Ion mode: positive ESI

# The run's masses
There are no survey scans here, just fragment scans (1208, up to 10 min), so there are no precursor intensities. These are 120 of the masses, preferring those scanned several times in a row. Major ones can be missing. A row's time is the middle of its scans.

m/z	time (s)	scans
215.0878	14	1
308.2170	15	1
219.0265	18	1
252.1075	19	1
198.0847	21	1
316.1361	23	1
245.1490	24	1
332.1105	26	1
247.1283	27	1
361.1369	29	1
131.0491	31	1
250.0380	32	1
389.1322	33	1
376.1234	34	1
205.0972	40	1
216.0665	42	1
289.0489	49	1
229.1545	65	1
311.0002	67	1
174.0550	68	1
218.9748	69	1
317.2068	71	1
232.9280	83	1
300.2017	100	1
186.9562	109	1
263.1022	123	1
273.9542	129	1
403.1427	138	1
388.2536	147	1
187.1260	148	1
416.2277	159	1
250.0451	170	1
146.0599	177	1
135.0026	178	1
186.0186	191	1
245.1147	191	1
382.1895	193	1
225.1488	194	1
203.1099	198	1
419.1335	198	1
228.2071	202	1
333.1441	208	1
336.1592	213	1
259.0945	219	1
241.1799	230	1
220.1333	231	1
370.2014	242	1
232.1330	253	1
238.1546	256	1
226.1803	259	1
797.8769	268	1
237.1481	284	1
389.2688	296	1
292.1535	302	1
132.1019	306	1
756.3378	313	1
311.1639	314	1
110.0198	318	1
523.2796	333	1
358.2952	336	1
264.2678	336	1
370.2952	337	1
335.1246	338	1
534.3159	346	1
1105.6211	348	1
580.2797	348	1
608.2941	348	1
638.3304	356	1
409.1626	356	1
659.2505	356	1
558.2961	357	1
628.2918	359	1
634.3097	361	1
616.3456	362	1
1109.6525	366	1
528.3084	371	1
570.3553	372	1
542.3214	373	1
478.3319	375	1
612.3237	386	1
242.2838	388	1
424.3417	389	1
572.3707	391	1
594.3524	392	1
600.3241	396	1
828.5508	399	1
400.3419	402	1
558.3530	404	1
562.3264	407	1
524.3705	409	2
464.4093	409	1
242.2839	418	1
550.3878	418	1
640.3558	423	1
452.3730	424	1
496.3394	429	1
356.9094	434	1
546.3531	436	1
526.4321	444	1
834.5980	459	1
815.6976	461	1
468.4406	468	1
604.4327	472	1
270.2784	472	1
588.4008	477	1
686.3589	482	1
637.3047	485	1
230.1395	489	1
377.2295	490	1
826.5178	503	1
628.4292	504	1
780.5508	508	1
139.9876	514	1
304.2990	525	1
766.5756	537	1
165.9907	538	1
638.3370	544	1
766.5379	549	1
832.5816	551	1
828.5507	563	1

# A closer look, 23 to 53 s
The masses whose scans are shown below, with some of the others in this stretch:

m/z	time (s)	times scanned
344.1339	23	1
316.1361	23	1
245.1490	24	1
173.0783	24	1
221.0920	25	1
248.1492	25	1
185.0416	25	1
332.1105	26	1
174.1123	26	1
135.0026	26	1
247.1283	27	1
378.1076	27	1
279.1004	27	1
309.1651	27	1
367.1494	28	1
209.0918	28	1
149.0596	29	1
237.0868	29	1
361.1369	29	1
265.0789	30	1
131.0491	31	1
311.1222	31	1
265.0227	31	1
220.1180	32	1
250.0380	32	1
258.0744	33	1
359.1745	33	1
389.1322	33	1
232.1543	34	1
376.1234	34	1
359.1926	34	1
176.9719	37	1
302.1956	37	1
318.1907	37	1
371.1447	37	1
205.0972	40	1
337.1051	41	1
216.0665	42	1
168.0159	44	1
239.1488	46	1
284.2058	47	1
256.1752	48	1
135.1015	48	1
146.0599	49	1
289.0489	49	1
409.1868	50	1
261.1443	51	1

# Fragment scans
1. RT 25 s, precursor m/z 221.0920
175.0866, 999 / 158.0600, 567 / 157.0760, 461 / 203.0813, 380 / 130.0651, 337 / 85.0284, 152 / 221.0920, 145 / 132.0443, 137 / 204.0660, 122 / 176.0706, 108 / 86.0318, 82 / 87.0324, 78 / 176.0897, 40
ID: C11H13N2O3+; most likely C11H12N2O3 as [M+H]+. No structure assigned.
Peaks: 221.0920 C11H13N2O3+ precursor | 204.0660 C11H10NO3+ | 203.0813 C11H11N2O2+ | 176.0706 C10H10NO2+ | 175.0866 C10H11N2O+ | 158.0600 C10H8NO+ | 157.0760 C10H9N2+ | 132.0443 C8H6NO+ | 130.0651 C9H8N+ | 85.0284 C4H5O2+
Ranked candidates for C11H12N2O3 [M+H]+: 0.33 Oxindolylalanine, NC(CC1C(=O)Nc2ccccc21)C(=O)O | 0.12 O=C(O)C1CC2(O)c3ccccc3NC2N1 | 0.05 O=CC1CC2(O)c3ccccc3NC2(O)N1 | 0.50 other

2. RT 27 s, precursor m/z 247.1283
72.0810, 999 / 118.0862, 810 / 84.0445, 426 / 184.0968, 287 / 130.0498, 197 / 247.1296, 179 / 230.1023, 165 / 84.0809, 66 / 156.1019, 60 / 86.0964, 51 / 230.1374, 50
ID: The ion is C10H19N2O5+. Class: Carboxylic acids and derivatives. May be an in-source fragment.
Peaks: 247.1296 C10H19N2O5+ precursor | 230.1023 C10H16NO5+ | 184.0968 C9H14NO3+ | 156.1019 C8H14NO2+ | 130.0498 C5H8NO3+ | 118.0862 C5H12NO2+ | 86.0964 C5H12N+ | 84.0809 C5H10N+ | 84.0445 C4H6NO+ | 72.0810 C4H10N+

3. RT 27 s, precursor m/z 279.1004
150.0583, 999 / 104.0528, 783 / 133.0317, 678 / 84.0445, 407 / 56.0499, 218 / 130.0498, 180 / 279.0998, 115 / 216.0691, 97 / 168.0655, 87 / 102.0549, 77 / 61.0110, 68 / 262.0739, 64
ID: Neutral formula C10H18N2O5S ([M+H]+); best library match gamma-Glutamylmethionine, SMILES C(=O)(CCC(N)C(=O)O)NC(CCSC)C(=O)O.
Peaks: 279.0998 C10H19N2O5S+ precursor | 262.0739 C10H16NO5S+ | 216.0691 C9H14NO3S+ | 168.0655 C8H10NO3+ | 150.0583 C5H12NO2S+ (piece *NC(CCSC)C(=O)O) | 133.0317 C5H9O2S+ (piece *C(CCSC)C(=O)O) | 130.0498 C5H8NO3+ (piece *C(=O)CCC(N)C(=O)O) | 104.0528 C4H10NS+ | 102.0549 C4H8NO2+ (piece *CCC(N)C(=O)O) | 84.0445 C4H6NO+ | 61.0110 C2H5S+ | 56.0499 C3H6N+

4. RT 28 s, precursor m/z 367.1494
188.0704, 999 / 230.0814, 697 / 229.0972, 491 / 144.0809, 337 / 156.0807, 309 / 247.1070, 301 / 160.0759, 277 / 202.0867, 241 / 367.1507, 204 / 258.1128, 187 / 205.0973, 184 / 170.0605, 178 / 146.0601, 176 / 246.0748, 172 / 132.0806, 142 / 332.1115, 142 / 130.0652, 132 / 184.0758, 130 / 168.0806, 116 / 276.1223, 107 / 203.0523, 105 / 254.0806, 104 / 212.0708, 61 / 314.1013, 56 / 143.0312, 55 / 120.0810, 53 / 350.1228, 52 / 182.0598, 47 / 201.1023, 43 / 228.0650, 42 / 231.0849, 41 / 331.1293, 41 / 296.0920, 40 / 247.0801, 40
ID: Tentative: 1-beta-D-Glucopyranosyl-L-tryptophan (C17H22N2O7, [M+H]+), NC(Cc1cn(C2OC(CO)C(O)C(O)C2O)c2ccccc12)C(=O)O, or a close isomer.
Peaks: 367.1507 C17H23N2O7+ precursor | 332.1115 C17H18NO6+ | 314.1013 C17H16NO5+ | 276.1223 C15H18NO4+ | 258.1128 C15H16NO3+ | 230.0814 C13H12NO3+ | 229.0972 C13H13N2O2+ | 202.0867 C12H12NO2+ | 188.0704 C11H10NO2+ | 184.0758 C12H10NO+ | 182.0598 C12H8NO+ | 170.0605 C11H8NO+ | 168.0806 C12H10N+ | 160.0759 C10H10NO+ | 156.0807 C11H10N+ | 146.0601 C9H8NO+ | 144.0809 C10H10N+ | 132.0806 C9H10N+ | 130.0652 C9H8N+

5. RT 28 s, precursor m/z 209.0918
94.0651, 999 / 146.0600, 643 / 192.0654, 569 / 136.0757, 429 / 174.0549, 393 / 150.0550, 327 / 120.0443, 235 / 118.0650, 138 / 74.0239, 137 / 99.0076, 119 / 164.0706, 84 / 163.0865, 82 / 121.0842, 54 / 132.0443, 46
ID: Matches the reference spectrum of Kynurenine. Formula C10H12N2O3, ion [M+H]+, structure Nc1ccccc1C(=O)CC(N)C(=O)O. Regioisomers cannot be ruled out by MS2. Class: Organic oxygen compounds / Organooxygen compounds.
Peaks: 192.0654 C10H10NO3+ | 174.0549 C10H8NO2+ | 164.0706 C9H10NO2+ | 163.0865 C9H11N2O+ | 150.0550 C8H8NO2+ | 146.0600 C9H8NO+ | 136.0757 C8H10NO+ (piece *CC(=O)c1ccccc1N) | 132.0443 C8H6NO+ | 120.0443 C7H6NO+ (piece *C(=O)c1ccccc1N) | 118.0650 C8H8N+ | 99.0076 C4H3O3+ | 94.0651 C6H8N+ (piece *c1ccccc1N) | 74.0239 C2H4NO2+

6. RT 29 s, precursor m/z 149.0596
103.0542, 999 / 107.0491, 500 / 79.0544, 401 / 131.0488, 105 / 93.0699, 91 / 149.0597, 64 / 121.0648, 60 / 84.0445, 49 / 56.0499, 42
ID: The ion is C9H9O2+.
Peaks: 149.0597 C9H9O2+ precursor | 131.0488 C9H7O+ | 121.0648 C8H9O+ | 107.0491 C7H7O+ | 103.0542 C8H7+ | 93.0699 C7H9+ | 79.0544 C6H7+

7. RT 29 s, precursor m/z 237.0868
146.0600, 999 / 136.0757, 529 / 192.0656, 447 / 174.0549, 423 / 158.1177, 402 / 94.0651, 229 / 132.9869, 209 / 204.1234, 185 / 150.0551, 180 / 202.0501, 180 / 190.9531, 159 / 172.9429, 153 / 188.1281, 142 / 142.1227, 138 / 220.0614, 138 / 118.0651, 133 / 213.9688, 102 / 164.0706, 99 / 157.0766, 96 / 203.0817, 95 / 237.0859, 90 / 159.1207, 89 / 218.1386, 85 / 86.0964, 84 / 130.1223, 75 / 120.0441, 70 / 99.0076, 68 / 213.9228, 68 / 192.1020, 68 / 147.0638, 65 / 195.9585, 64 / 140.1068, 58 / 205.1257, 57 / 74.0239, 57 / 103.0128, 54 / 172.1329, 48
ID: C11H12N2O4, [M+H]+: Formylkynurenine or an isomer (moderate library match). NC(CC(=O)c1ccccc1NC=O)C(=O)O.
Peaks: 237.0859 C11H13N2O4+ precursor | 220.0614 C11H10NO4+ | 202.0501 C11H8NO3+ | 192.0656 C10H10NO3+ | 174.0549 C10H8NO2+ | 164.0706 C9H10NO2+ | 150.0551 C8H8NO2+ | 146.0600 C9H8NO+ | 136.0757 C8H10NO+ | 120.0441 C7H6NO+ | 118.0651 C8H8N+ | 99.0076 C4H3O3+ | 94.0651 C6H8N+ | 74.0239 C2H4NO2+

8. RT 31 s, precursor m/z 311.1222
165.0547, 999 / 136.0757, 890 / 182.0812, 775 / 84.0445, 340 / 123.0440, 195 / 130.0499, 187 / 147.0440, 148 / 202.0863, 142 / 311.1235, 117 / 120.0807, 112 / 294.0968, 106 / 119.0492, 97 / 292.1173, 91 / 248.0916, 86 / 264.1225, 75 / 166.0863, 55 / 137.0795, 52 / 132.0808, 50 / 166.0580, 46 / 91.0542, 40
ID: Neutral formula C14H18N2O6 ([M+H]+); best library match Glutamyltyrosine, SMILES NC(CCC(O)=NC(Cc1ccc(O)cc1)C(=O)O)C(=O)O. Isomers are not excluded. Compound class: Carboxylic acids and derivatives.
Peaks: 311.1235 C14H19N2O6+ precursor | 294.0968 C14H16NO6+ | 248.0916 C13H14NO4+ | 202.0863 C12H12NO2+ | 182.0812 C9H12NO3+ | 165.0547 C9H9O3+ (piece *C(Cc1ccc(O)cc1)C(=O)O) | 147.0440 C9H7O2+ | 136.0757 C8H10NO+ tyrosine immonium | 130.0499 C5H8NO3+ | 123.0440 C7H7O2+ | 119.0492 C8H7O+ | 84.0445 C4H6NO+

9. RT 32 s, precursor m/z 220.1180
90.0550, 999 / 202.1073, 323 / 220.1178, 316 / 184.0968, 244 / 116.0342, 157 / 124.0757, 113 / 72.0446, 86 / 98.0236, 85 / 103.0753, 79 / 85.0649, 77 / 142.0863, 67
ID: [M+H]+, C9H17NO5, CC(C)(CO)C(O)C(=O)NCCC(=O)O, pantothenic acid [level 2]. Compound class: Organic oxygen compounds > Organooxygen compounds.
Peaks: 220.1178 C9H18NO5+ precursor | 202.1073 C9H16NO4+ | 184.0968 C9H14NO3+ | 142.0863 C7H12NO2+ | 124.0757 C7H10NO+ | 116.0342 C4H6NO3+ (piece *C(=O)NCCC(=O)O) | 103.0753 C5H11O2+ (piece *C(O)C(C)(C)CO) | 98.0236 C4H4NO2+ | 90.0550 C3H8NO2+ | 85.0649 C5H9O+ | 72.0446 C3H6NO+

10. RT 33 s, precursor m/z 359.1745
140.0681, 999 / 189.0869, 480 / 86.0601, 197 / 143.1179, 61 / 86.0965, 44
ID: Best ion formula, uncertain: C15H27N4O4S+. Another ion of the same compound would help confirm this.

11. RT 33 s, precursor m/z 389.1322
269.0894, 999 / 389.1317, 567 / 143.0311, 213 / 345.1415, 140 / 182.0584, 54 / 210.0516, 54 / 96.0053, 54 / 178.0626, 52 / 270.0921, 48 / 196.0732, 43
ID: C17H22N2NaO7+; most likely C17H22N2O7 as [M+Na]+. No structure assigned.
Peaks: 389.1317 C17H22N2NaO7+ precursor | 345.1415 C16H22N2NaO5+ | 269.0894 C13H14N2NaO3+ | 210.0516 C11H9NNaO2+ | 196.0732 C11H11NNaO+ | 182.0584 C10H9NNaO+ | 178.0626 C11H9NNa+ | 143.0311 C4H8NaO4+ | 96.0053 C2H3NNaO2+
Ranked candidates for C17H22N2O7 [M+Na]+: 0.22 O=C(O)C1Cc2c([nH]c3ccccc23)C(C(O)C(O)C(O)C(O)CO)N1 | 0.14 O=CC(NC(Cc1c[nH]c2ccccc12)C(=O)O)C(O)C(O)C(O)CO (in silico) | 0.07 Tryptophan 2-C-mannoside, NC(Cc1c(C2OC(CO)C(O)C(O)C2O)[nH]c2ccccc12)C(=O)O | 0.57 other

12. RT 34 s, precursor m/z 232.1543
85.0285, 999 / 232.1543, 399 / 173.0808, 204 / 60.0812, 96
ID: Fragments are those of a acylcarnitine. Mass fits CAR 4:0, C11H21NO4, as [M+H]+.
Peaks: 232.1543 C11H22NO4+ precursor | 173.0808 C8H13O4+ | 85.0285 C4H5O2+ | 60.0812 C3H10N+

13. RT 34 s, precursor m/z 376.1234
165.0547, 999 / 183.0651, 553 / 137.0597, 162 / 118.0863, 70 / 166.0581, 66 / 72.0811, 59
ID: C15H22NO10+; most likely C15H18O10 as [M+NH4]+. No structure assigned. Class: Organooxygen compounds.
Peaks: 183.0651 C9H11O4+ | 165.0547 C9H9O3+ | 137.0597 C8H9O2+
Ranked candidates for C15H18O10 [M+NH4]+: 0.08 O=C(O)CCc1cc(O)cc(OC2OC(C(=O)O)C(O)C(O)C2O)c1 | 0.03 O=C(CCc1cc(O)cc(O)c1)OC1OC(C(=O)O)C(O)C(O)C1O (in silico) | 0.89 other

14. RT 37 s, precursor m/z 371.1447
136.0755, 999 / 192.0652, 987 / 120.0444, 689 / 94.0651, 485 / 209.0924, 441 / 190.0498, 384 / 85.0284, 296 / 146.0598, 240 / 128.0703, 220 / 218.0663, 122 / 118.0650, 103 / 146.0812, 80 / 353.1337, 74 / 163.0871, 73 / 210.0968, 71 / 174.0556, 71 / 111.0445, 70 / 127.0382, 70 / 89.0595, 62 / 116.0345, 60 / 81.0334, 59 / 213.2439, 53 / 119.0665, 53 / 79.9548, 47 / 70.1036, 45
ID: C16H23N2O8+; most likely C16H22N2O8 as [M+H]+. No structure assigned. Class: Organooxygen compounds.
Peaks: 353.1337 C16H21N2O7+ | 218.0663 C8H12NO6+ | 209.0924 C10H13N2O3+ | 192.0652 C10H10NO3+ | 190.0498 C10H8NO3+ | 174.0556 C10H8NO2+ | 163.0871 C9H11N2O+ | 146.0812 C6H12NO3+ | 146.0598 C9H8NO+ | 136.0755 C8H10NO+ | 128.0703 C6H10NO2+ | 127.0382 C6H7O3+ | 120.0444 C7H6NO+ | 118.0650 C8H8N+ | 116.0345 C4H6NO3+ | 111.0445 C6H7O2+ | 94.0651 C6H8N+ | 89.0595 C4H9O2+ | 85.0284 C4H5O2+ | 81.0334 C5H5O+
Ranked candidates for C16H22N2O8 [M+H]+: 0.19 NC(CC(=O)c1ccccc1NC1OC(CO)C(O)C(O)C1O)C(=O)O | 0.09 Nc1ccccc1C(=O)CC(NC1OC(CO)C(O)C(O)C1O)C(=O)O (in silico) | 0.03 Nc1ccccc1C(=O)CC(NCC(=O)C(O)C(O)C(O)CO)C(=O)O (in silico) | 0.69 other

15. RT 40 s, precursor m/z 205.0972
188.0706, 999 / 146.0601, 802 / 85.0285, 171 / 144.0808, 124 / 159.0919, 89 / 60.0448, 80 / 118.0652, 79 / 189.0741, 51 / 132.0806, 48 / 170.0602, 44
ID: C11H12N2O2, seen as [M+H]+. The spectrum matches Tryptophan, NC(Cc1c[nH]c2ccccc12)C(=O)O (MSI level 2). Ambiguous: O=C(O)CNCc1c[nH]c2ccccc12 fits too. (Indoles and derivatives).
Peaks: 188.0706 C11H10NO2+ | 170.0602 C11H8NO+ | 159.0919 C10H11N2+ | 146.0601 C9H8NO+ | 144.0808 C10H10N+ | 132.0806 C9H10N+ | 118.0652 C8H8N+

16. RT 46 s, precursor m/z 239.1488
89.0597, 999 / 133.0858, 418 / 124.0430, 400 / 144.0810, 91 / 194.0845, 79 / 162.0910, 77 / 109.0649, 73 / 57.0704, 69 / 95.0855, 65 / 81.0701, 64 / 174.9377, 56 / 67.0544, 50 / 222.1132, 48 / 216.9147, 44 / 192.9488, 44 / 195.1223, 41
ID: The ion is C10H23O6+. May be an in-source fragment.
Peaks: 195.1223 C8H19O5+ | 133.0858 C6H13O3+ | 109.0649 C7H9O+ | 95.0855 C7H11+ | 89.0597 C4H9O2+ | 81.0701 C6H9+ | 67.0544 C5H7+ | 57.0704 C4H9+

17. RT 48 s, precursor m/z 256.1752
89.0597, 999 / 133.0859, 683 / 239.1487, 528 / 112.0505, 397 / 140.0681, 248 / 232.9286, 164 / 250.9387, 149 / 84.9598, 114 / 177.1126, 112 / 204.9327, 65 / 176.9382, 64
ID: [M+NH4]+ of C10H22O6, probably pentaethylene glycol, OCCOCCOCCOCCOCCO. Class: Organooxygen compounds.
Peaks: 239.1487 C10H23O6+ | 177.1126 C8H17O4+ (piece *CCOCCOCCOCCO) | 133.0859 C6H13O3+ (piece *CCOCCOCCO) | 89.0597 C4H9O2+ (piece *CCOCCO)
Ranked candidates for C10H22O6 [M+NH4]+: 0.82 pentaethylene glycol, OCCOCCOCCOCCOCCO | 0.18 other

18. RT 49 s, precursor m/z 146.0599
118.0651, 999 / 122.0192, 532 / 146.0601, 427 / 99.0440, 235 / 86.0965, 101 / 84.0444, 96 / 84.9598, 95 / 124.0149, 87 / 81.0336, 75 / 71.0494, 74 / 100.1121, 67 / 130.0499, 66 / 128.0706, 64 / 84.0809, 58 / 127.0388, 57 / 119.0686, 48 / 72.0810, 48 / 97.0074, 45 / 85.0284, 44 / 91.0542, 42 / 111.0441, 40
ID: The ion is C9H8NO+.
Peaks: 146.0601 C9H8NO+ precursor | 118.0651 C8H8N+ | 91.0542 C7H7+ | 81.0336 C5H5O+

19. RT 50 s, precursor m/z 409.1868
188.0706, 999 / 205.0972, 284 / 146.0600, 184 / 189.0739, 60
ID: The ion is C22H25N4O4+. Class: Indoles and derivatives.
Peaks: 205.0972 C11H13N2O2+ | 188.0706 C11H10NO2+ | 146.0600 C9H8NO+

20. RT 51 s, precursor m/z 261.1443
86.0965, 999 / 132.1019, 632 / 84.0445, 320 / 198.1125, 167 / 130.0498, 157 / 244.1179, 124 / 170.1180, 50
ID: [M+H]+, C11H20N2O5, CC(C)CC(N=C(O)CCC(N)C(=O)O)C(=O)O, gamma-Glutamylleucine [level 2] A positional isomer or stereoisomer could give the same spectrum. (Carboxylic acids and derivatives).
Peaks: 244.1179 C11H18NO5+ | 198.1125 C10H16NO3+ | 170.1180 C9H16NO2+ | 132.1019 C6H14NO2+ | 130.0498 C5H8NO3+ | 86.0965 C5H12N+ | 84.0445 C4H6NO+

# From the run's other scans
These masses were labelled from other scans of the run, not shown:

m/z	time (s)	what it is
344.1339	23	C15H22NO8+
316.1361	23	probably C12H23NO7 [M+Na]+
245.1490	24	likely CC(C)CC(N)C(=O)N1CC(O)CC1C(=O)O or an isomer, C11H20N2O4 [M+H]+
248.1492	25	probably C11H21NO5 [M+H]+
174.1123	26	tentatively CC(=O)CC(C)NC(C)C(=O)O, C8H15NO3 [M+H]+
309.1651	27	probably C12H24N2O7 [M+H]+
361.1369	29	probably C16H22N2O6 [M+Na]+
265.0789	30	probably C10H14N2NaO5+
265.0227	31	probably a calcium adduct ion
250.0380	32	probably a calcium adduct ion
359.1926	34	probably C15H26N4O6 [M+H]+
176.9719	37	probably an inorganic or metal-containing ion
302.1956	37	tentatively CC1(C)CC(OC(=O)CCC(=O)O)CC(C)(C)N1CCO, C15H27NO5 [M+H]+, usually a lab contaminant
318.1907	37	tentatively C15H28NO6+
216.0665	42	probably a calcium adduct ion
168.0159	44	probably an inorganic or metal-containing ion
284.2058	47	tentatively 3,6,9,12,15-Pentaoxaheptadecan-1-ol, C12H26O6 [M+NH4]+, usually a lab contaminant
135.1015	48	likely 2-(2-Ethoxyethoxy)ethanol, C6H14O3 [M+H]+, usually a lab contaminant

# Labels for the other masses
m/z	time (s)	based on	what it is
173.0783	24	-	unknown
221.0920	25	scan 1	probably C11H12N2O3 [M+H]+
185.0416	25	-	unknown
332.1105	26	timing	probably [M+K]+ of the molecule that gives 316.1361 (C12H23NO7)
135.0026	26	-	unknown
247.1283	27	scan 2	C10H19N2O5+
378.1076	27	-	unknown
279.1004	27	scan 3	putatively gamma-Glutamylmethionine, C10H18N2O5S [M+H]+
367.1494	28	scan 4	tentatively 1-beta-D-Glucopyranosyl-L-tryptophan or an isomer, C17H22N2O7 [M+H]+
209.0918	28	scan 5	putatively Kynurenine, C10H12N2O3 [M+H]+
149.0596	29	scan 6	C9H9O2+
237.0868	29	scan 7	tentatively Formylkynurenine or an isomer, C11H12N2O4 [M+H]+
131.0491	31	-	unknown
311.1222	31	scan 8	putatively Glutamyltyrosine, C14H18N2O6 [M+H]+
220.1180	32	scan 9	putatively pantothenic acid, C9H17NO5 [M+H]+
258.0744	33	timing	probably [M+K]+ of the molecule that gives 220.1180 (putatively pantothenic acid)
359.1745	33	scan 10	tentatively C15H27N4O4S+
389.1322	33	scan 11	probably C17H22N2O7 [M+Na]+
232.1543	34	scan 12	CAR 4:0, C11H21NO4 [M+H]+
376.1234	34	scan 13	probably C15H18O10 [M+NH4]+
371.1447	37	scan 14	probably C16H22N2O8 [M+H]+
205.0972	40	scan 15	putatively Tryptophan or an isomer, C11H12N2O2 [M+H]+
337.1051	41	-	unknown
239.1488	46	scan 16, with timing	probably [M+H]+ of the molecule that gives 256.1752 (likely pentaethylene glycol), usually a lab contaminant
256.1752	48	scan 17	likely pentaethylene glycol, C10H22O6 [M+NH4]+, usually a lab contaminant
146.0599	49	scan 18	C9H8NO+
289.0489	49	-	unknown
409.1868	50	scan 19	C22H25N4O4+
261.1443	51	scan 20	putatively gamma-Glutamylleucine or an isomer, C11H20N2O5 [M+H]+

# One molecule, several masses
- At 23 s, 2 masses probably come from one molecule, C12H23NO7: 316.1361 [M+Na]+ and 332.1105 [M+K]+.
- At 32 s, 2 masses probably come from one molecule, putatively pantothenic acid (C9H17NO5): 220.1180 [M+H]+ and 258.0744 [M+K]+.
- At 48 s, 2 masses probably come from one molecule, likely pentaethylene glycol (C10H22O6), usually a lab contaminant: 256.1752 [M+NH4]+ and 239.1488 [M+H]+.